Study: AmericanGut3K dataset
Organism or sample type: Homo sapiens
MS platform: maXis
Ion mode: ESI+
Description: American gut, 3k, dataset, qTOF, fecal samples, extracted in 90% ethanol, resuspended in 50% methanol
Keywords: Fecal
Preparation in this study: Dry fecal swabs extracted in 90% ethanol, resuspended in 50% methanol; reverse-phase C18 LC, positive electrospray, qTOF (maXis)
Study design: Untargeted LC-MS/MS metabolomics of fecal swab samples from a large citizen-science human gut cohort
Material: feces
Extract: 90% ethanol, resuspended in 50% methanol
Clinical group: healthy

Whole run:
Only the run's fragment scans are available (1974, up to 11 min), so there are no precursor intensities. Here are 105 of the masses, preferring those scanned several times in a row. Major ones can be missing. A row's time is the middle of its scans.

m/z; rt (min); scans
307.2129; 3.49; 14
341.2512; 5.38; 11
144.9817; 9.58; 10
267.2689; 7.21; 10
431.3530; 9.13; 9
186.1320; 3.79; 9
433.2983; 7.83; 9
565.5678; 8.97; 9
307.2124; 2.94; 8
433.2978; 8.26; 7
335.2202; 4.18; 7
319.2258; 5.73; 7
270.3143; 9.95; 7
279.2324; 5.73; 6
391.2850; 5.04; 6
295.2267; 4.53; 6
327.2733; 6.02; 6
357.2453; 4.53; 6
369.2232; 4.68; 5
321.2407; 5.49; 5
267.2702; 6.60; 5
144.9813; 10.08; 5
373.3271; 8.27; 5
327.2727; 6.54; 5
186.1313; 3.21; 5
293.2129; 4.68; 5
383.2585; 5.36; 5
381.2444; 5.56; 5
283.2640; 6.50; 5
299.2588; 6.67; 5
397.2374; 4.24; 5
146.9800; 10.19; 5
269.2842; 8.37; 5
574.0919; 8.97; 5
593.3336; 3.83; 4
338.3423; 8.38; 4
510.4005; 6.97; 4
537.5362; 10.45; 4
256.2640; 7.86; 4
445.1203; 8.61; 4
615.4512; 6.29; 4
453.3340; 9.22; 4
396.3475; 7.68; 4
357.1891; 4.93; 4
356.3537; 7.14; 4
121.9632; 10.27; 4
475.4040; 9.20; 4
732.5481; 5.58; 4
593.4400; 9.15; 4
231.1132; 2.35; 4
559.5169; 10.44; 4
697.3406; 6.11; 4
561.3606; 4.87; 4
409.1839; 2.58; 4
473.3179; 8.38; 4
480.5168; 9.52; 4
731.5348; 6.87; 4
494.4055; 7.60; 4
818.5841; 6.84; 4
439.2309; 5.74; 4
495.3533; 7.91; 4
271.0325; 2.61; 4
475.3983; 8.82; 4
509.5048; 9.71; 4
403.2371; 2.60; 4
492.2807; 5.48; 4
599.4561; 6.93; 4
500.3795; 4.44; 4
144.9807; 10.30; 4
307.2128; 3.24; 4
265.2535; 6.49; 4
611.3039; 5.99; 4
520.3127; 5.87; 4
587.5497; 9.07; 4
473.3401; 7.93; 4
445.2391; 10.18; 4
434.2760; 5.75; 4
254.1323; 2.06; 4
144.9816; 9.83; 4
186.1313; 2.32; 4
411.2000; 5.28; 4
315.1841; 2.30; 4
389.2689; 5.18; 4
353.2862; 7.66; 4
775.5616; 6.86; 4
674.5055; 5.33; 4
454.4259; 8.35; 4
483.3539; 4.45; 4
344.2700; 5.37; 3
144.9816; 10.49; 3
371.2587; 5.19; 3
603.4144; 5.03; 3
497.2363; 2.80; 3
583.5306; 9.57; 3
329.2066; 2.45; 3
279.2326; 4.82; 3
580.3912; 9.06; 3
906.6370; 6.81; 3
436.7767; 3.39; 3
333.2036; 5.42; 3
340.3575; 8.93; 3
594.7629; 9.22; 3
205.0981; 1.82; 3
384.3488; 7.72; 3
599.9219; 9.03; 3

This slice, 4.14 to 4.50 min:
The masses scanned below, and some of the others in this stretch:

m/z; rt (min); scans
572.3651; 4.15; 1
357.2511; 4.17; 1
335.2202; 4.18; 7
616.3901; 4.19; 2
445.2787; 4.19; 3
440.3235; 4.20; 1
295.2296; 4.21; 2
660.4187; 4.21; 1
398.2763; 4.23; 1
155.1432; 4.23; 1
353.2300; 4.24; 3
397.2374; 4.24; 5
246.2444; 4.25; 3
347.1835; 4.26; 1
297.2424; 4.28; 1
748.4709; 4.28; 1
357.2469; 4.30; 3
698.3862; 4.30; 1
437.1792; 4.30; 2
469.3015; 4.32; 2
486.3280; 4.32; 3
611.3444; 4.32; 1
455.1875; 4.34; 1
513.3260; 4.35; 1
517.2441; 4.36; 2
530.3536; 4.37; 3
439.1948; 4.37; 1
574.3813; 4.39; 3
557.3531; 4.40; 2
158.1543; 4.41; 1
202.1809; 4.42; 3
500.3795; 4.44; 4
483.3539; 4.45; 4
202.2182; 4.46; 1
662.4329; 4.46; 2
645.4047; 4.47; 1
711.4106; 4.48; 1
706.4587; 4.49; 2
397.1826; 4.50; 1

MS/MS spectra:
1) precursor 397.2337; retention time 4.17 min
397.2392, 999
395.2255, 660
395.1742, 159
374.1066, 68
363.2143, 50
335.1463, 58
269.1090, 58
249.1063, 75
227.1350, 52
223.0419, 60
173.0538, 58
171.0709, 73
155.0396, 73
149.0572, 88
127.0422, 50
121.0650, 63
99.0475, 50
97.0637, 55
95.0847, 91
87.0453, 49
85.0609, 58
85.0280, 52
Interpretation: Low-mass fragments fit 121.0650 C8H9O+, 95.0847 C7H11+, 85.0280 C4H5O2+. No confident formula. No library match.

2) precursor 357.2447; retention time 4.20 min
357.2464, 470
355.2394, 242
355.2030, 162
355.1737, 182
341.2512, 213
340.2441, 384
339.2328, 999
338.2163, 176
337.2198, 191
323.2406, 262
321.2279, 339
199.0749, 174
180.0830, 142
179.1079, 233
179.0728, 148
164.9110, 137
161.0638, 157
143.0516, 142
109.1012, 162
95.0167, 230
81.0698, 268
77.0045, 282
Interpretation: Mass differences fit H2O to 339.2328. Low-mass fragments fit 109.1012 C8H13+, 81.0698 C6H9+. No confident formula. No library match.

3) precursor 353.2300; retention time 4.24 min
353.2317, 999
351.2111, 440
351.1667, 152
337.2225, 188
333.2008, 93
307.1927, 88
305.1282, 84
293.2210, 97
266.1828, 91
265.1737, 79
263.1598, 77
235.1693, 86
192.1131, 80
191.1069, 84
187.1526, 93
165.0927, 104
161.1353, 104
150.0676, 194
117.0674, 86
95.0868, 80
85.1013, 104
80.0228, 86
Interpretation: Tentative composition C20H33O5+. This scan alone may not settle the call.

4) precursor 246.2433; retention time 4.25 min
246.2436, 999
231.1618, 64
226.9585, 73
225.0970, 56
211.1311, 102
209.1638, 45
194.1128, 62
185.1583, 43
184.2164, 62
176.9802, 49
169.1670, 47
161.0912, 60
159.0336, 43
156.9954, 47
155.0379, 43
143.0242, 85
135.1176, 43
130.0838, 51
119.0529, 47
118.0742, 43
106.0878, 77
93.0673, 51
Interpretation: Tentative composition C14H32NO2+. This scan alone may not settle the call.

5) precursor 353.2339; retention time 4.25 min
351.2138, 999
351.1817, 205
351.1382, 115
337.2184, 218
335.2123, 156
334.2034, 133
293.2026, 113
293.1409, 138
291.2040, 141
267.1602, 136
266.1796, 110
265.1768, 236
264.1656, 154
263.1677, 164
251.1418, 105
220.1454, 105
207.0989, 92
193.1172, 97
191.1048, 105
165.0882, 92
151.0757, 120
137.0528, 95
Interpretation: Formula candidates: C20H33O5+ 0.08. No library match.

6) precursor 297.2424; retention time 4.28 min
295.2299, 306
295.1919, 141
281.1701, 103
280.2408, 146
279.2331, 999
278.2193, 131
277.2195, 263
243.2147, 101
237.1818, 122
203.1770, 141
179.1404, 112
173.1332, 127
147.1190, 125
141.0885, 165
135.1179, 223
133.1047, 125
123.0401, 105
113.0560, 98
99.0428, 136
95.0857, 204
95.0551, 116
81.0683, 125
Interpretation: The ion is C18H33O3+. This scan alone may not settle the call.

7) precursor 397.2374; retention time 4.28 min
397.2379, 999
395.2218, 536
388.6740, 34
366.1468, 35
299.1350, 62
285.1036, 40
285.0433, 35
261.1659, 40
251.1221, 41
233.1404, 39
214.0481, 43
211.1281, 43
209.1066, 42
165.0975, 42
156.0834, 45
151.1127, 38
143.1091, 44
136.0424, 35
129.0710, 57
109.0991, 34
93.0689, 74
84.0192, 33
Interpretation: Low-mass fragments fit 93.0689 C7H9+. No confident formula. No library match.

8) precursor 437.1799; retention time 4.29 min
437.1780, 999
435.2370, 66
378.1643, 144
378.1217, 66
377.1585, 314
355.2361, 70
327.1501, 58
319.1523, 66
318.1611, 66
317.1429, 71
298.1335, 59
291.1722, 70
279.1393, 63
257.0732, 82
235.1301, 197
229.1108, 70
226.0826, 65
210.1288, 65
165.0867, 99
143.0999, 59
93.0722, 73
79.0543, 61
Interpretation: Tentative composition C20H30NaO9+. This scan alone may not settle the call.

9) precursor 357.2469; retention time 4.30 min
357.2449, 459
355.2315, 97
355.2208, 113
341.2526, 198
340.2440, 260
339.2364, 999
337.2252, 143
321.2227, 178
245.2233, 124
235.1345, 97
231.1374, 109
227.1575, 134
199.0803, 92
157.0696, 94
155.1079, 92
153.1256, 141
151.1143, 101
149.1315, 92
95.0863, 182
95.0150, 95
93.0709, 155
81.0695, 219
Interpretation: Mass differences fit H2O to 339.2364. Low-mass fragments fit 149.1315 C11H17+, 95.0863 C7H11+, 81.0695 C6H9+. Formula candidates: C20H37O3S+ 0.13. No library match.

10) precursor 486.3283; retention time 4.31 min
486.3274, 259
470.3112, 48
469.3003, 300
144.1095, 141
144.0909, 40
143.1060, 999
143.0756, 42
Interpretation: Tentative composition C22H48NO10+. Another ion of the same compound would help confirm this.
Peak assignments:
m/z 143.1060 C8H15O2+
m/z 469.3003 C22H45O10+ loss of NH3
m/z 486.3274 C22H48NO10+ (precursor)

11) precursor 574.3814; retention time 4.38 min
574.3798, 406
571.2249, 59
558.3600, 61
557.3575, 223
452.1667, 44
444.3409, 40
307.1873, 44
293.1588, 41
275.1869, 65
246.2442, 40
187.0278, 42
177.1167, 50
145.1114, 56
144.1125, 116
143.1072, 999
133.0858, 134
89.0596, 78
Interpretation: Likely formula C26H52O12 ([M+NH4]+, ion C26H56NO12+). This scan alone may not settle the call.
Candidates for C26H52O12 [M+NH4]+, with the chance of each:
CCCCCC(=O)OCCOCCOCCOCCOCCOCCOCCOCCOCCOCCO 34%
CCC(C)(C)C(=O)OCCOCCOCCOCCOCCOCCOCCOCCOCCOCCO 6%
other 60%
Peak assignments:
m/z 89.0596 C4H9O2+
m/z 133.0858 C6H13O3+
m/z 143.1072 C8H15O2+
m/z 293.1588 C13H25O7+
m/z 574.3798 C26H56NO12+ (precursor)

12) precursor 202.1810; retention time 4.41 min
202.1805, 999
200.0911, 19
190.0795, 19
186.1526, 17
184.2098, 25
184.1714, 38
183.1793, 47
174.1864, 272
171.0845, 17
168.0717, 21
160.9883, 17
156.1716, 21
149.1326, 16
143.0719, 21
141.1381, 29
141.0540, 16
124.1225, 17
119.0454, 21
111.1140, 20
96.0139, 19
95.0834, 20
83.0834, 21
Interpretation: Tentative composition C11H24NO2+.

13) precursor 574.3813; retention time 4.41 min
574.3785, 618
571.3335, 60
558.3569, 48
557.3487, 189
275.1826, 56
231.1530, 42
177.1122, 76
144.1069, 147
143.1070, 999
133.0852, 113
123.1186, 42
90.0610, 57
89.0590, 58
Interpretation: [M+NH4]+ of C26H52O12; best candidate, uncertain: CCCCCC(=O)OCCOCCOCCOCCOCCOCCOCCOCCOCCOCCO. Likely class: Fatty Acyls.
Candidates for C26H52O12 [M+NH4]+, with the chance of each:
CCCCCC(=O)OCCOCCOCCOCCOCCOCCOCCOCCOCCOCCO 66%
CCC(C)(C)C(=O)OCCOCCOCCOCCOCCOCCOCCOCCOCCOCCO 4%
other 30%
Peak assignments:
m/z 89.0590 C4H9O2+
m/z 133.0852 C6H13O3+
m/z 143.1070 C8H15O2+
m/z 177.1122 C8H17O4+
m/z 557.3487 C26H53O12+ loss of NH3
m/z 574.3785 C26H56NO12+ (precursor)

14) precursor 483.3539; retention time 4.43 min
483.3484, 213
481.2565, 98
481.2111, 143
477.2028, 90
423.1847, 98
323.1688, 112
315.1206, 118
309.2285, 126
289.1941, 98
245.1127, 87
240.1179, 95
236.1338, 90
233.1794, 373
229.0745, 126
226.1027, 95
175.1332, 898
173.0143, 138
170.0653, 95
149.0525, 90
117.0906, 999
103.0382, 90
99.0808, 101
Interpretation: Likely PPG (8), CC(O)COC(C)COC(C)COC(C)COC(C)COC(C)COC(C)COC(C)CO (C24H50O9, [M+H]+). Likely class: Organooxygen compounds.
Candidates for C24H50O9 [M+H]+, with the chance of each:
PPG (8), CC(O)COC(C)COC(C)COC(C)COC(C)COC(C)COC(C)COC(C)CO 83%
CC(O)COC(C)COC(C)COC(C)COCC(C)OCC(C)OCC(C)OCC(C)O 4%
other 13%
Peak assignments:
m/z 99.0808 C6H11O+
m/z 103.0382 C4H7O3+
m/z 117.0906 C6H13O2+
m/z 175.1332 C9H19O3+
m/z 309.2285 C15H33O6+
m/z 483.3484 C24H51O9+ (precursor)

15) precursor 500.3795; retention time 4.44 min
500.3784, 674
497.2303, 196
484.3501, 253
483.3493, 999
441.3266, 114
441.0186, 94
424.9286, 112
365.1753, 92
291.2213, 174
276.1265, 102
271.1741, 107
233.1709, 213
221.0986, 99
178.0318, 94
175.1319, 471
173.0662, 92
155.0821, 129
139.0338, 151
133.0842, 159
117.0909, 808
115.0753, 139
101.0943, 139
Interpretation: Elutes with scan 14, and together they fit one molecule, C24H50O9, as [M+H]+ there and [M+NH4]+ here. [M+NH4]+ of C24H50O9; best candidate, uncertain: PPG (8), CC(O)COC(C)COC(C)COC(C)COC(C)COC(C)COC(C)COC(C)CO.
Candidates for C24H50O9 [M+NH4]+, with the chance of each:
PPG (8), CC(O)COC(C)COC(C)COC(C)COC(C)COC(C)COC(C)COC(C)CO 52%
other 48%
Peak assignments:
m/z 115.0753 C6H11O2+
m/z 117.0909 C6H13O2+
m/z 175.1319 C9H19O3+
m/z 483.3493 C24H51O9+ loss of NH3
m/z 500.3784 C24H54NO9+ (precursor)

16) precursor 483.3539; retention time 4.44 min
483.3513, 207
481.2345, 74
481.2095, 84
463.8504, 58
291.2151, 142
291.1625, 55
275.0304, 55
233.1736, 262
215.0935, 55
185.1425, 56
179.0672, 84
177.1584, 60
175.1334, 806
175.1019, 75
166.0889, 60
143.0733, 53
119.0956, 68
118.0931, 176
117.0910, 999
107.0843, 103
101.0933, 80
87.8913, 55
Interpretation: Likely PPG (8), CC(O)COC(C)COC(C)COC(C)COC(C)COC(C)COC(C)COC(C)CO (C24H50O9, [M+H]+). Likely class: Organooxygen compounds.
Candidates for C24H50O9 [M+H]+, with the chance of each:
PPG (8), CC(O)COC(C)COC(C)COC(C)COC(C)COC(C)COC(C)COC(C)CO 83%
CC(O)COC(C)COC(C)COC(C)COCC(C)OCC(C)OCC(C)OCC(C)O 3%
other 14%
Peak assignments:
m/z 107.0843 C8H11+
m/z 117.0910 C6H13O2+
m/z 175.1334 C9H19O3+
m/z 233.1736 C12H25O4+
m/z 291.2151 C15H31O5+
m/z 483.3513 C24H51O9+ (precursor)

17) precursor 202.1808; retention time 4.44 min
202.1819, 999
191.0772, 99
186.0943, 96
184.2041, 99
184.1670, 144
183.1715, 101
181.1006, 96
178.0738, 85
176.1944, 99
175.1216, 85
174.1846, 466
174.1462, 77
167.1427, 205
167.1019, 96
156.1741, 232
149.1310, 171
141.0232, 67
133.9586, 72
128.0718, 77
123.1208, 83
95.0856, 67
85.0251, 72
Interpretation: Mass differences fit CO to 174.1846, H2O + NH3 to 167.1427, CH2O2 to 156.1741. Low-mass fragments fit 174.1846 C10H24NO+, 156.1741 C10H22N+. Formula candidates: C11H24NO2+ 0.23. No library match.

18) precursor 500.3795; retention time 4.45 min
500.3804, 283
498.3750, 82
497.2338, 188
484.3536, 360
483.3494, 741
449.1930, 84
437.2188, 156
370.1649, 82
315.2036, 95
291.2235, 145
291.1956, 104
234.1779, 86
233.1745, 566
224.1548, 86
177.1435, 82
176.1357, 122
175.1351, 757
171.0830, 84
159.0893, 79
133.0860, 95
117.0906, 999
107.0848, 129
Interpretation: Comes out with scan 14, and together they fit one molecule, C24H50O9, as [M+H]+ there and [M+NH4]+ here. That would make the ion C24H54NO9+.
Peak assignments:
m/z 107.0848 C8H11+
m/z 117.0906 C6H13O2+
m/z 133.0860 C6H13O3+
m/z 175.1351 C12H17N+•
m/z 233.1745 C12H25O4+
m/z 483.3494 C24H51O9+ loss of NH3

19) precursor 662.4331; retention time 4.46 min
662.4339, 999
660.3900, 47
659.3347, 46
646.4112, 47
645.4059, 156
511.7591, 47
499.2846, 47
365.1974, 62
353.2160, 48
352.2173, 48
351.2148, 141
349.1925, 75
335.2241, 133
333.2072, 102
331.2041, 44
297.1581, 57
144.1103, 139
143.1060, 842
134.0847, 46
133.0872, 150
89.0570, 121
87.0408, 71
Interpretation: Tentative composition C30H64NO14+.
Peak assignments:
m/z 143.1060 C8H15O2+
m/z 331.2041 C24H27O+
m/z 333.2072 C20H29O4+
m/z 335.2241 C23H29NO+•
m/z 349.1925 C27H25+
m/z 351.2148 C20H31O5+
m/z 353.2160 C16H33O8+
m/z 645.4059 C30H61O14+ loss of NH3
m/z 662.4339 C30H64NO14+ (precursor)

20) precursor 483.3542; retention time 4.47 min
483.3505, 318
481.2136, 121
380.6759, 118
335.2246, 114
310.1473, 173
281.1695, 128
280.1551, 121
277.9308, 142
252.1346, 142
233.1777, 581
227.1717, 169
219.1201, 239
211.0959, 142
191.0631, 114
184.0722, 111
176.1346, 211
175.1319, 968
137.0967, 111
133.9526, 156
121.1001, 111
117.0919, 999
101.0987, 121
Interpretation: Tentative composition C24H51O9+.

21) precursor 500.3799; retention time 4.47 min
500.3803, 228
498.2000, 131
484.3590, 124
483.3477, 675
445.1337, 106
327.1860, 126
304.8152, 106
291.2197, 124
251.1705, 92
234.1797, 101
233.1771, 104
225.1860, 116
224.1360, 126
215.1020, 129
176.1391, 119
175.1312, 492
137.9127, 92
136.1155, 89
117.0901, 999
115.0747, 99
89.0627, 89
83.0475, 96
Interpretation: Elutes with scan 14, and the two masses fit one molecule, C24H50O9, as [M+H]+ there and [M+NH4]+ here. So this ion is probably C24H54NO9+.

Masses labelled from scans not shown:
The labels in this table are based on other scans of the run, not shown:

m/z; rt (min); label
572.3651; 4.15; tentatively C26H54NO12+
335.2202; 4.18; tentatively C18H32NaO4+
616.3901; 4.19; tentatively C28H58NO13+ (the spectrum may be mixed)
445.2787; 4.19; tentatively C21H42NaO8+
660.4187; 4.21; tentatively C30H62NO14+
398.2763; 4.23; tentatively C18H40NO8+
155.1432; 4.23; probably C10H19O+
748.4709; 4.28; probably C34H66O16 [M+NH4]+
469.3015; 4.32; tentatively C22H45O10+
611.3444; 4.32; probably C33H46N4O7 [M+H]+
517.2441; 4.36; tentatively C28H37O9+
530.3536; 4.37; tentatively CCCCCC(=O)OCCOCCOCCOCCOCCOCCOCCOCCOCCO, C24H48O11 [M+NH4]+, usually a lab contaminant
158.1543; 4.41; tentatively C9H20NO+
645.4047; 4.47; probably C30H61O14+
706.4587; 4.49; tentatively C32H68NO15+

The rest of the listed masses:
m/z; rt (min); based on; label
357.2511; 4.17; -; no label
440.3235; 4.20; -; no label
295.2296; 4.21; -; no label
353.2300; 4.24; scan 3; tentatively C20H33O5+
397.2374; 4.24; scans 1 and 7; no label
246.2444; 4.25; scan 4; tentatively C14H32NO2+
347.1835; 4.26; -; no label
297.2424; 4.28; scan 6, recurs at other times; probably C18H33O3+ (perhaps background, or a peak's tail)
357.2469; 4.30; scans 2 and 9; no label
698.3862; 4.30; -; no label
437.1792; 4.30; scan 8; tentatively C20H30NaO9+
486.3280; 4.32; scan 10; tentatively C22H48NO10+
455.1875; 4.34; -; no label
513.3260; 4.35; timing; probably [M+H]+ of the molecule that gives 530.3536 (tentatively CCCCCC(=O)OCCOCCOCCOCCOCCOCCOCCOCCOCCO), usually a lab contaminant
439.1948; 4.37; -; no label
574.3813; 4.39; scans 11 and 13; tentatively CCCCCC(=O)OCCOCCOCCOCCOCCOCCOCCOCCOCCOCCO, C26H52O12 [M+NH4]+, usually a lab contaminant
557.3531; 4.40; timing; probably [M+H]+ of the molecule that gives 574.3813 (tentatively CCCCCC(=O)OCCOCCOCCOCCOCCOCCOCCOCCOCCOCCO), usually a lab contaminant
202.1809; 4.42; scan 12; tentatively C11H24NO2+
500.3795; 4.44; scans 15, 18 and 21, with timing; probably [M+NH4]+ of the molecule that gives 483.3539 (likely PPG (8)), usually a lab contaminant
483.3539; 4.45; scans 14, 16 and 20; likely PPG (8), C24H50O9 [M+H]+, usually a lab contaminant
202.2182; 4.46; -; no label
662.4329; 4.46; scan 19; tentatively C30H64NO14+
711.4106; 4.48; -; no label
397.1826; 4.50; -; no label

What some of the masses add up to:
- At 4.37 min, 2 masses probably come from one molecule, tentatively CCCCCC(=O)OCCOCCOCCOCCOCCOCCOCCOCCOCCO (C24H48O11), usually a lab contaminant: 530.3536 [M+NH4]+ and 513.3260 [M+H]+.
- At 4.39 min, 2 masses probably come from one molecule, tentatively CCCCCC(=O)OCCOCCOCCOCCOCCOCCOCCOCCOCCOCCO (C26H52O12), usually a lab contaminant: 574.3813 [M+NH4]+ and 557.3531 [M+H]+.
- At 4.45 min, 2 masses probably come from one molecule, likely PPG (8) (C24H50O9), usually a lab contaminant: 483.3539 [M+H]+ and 500.3795 [M+NH4]+.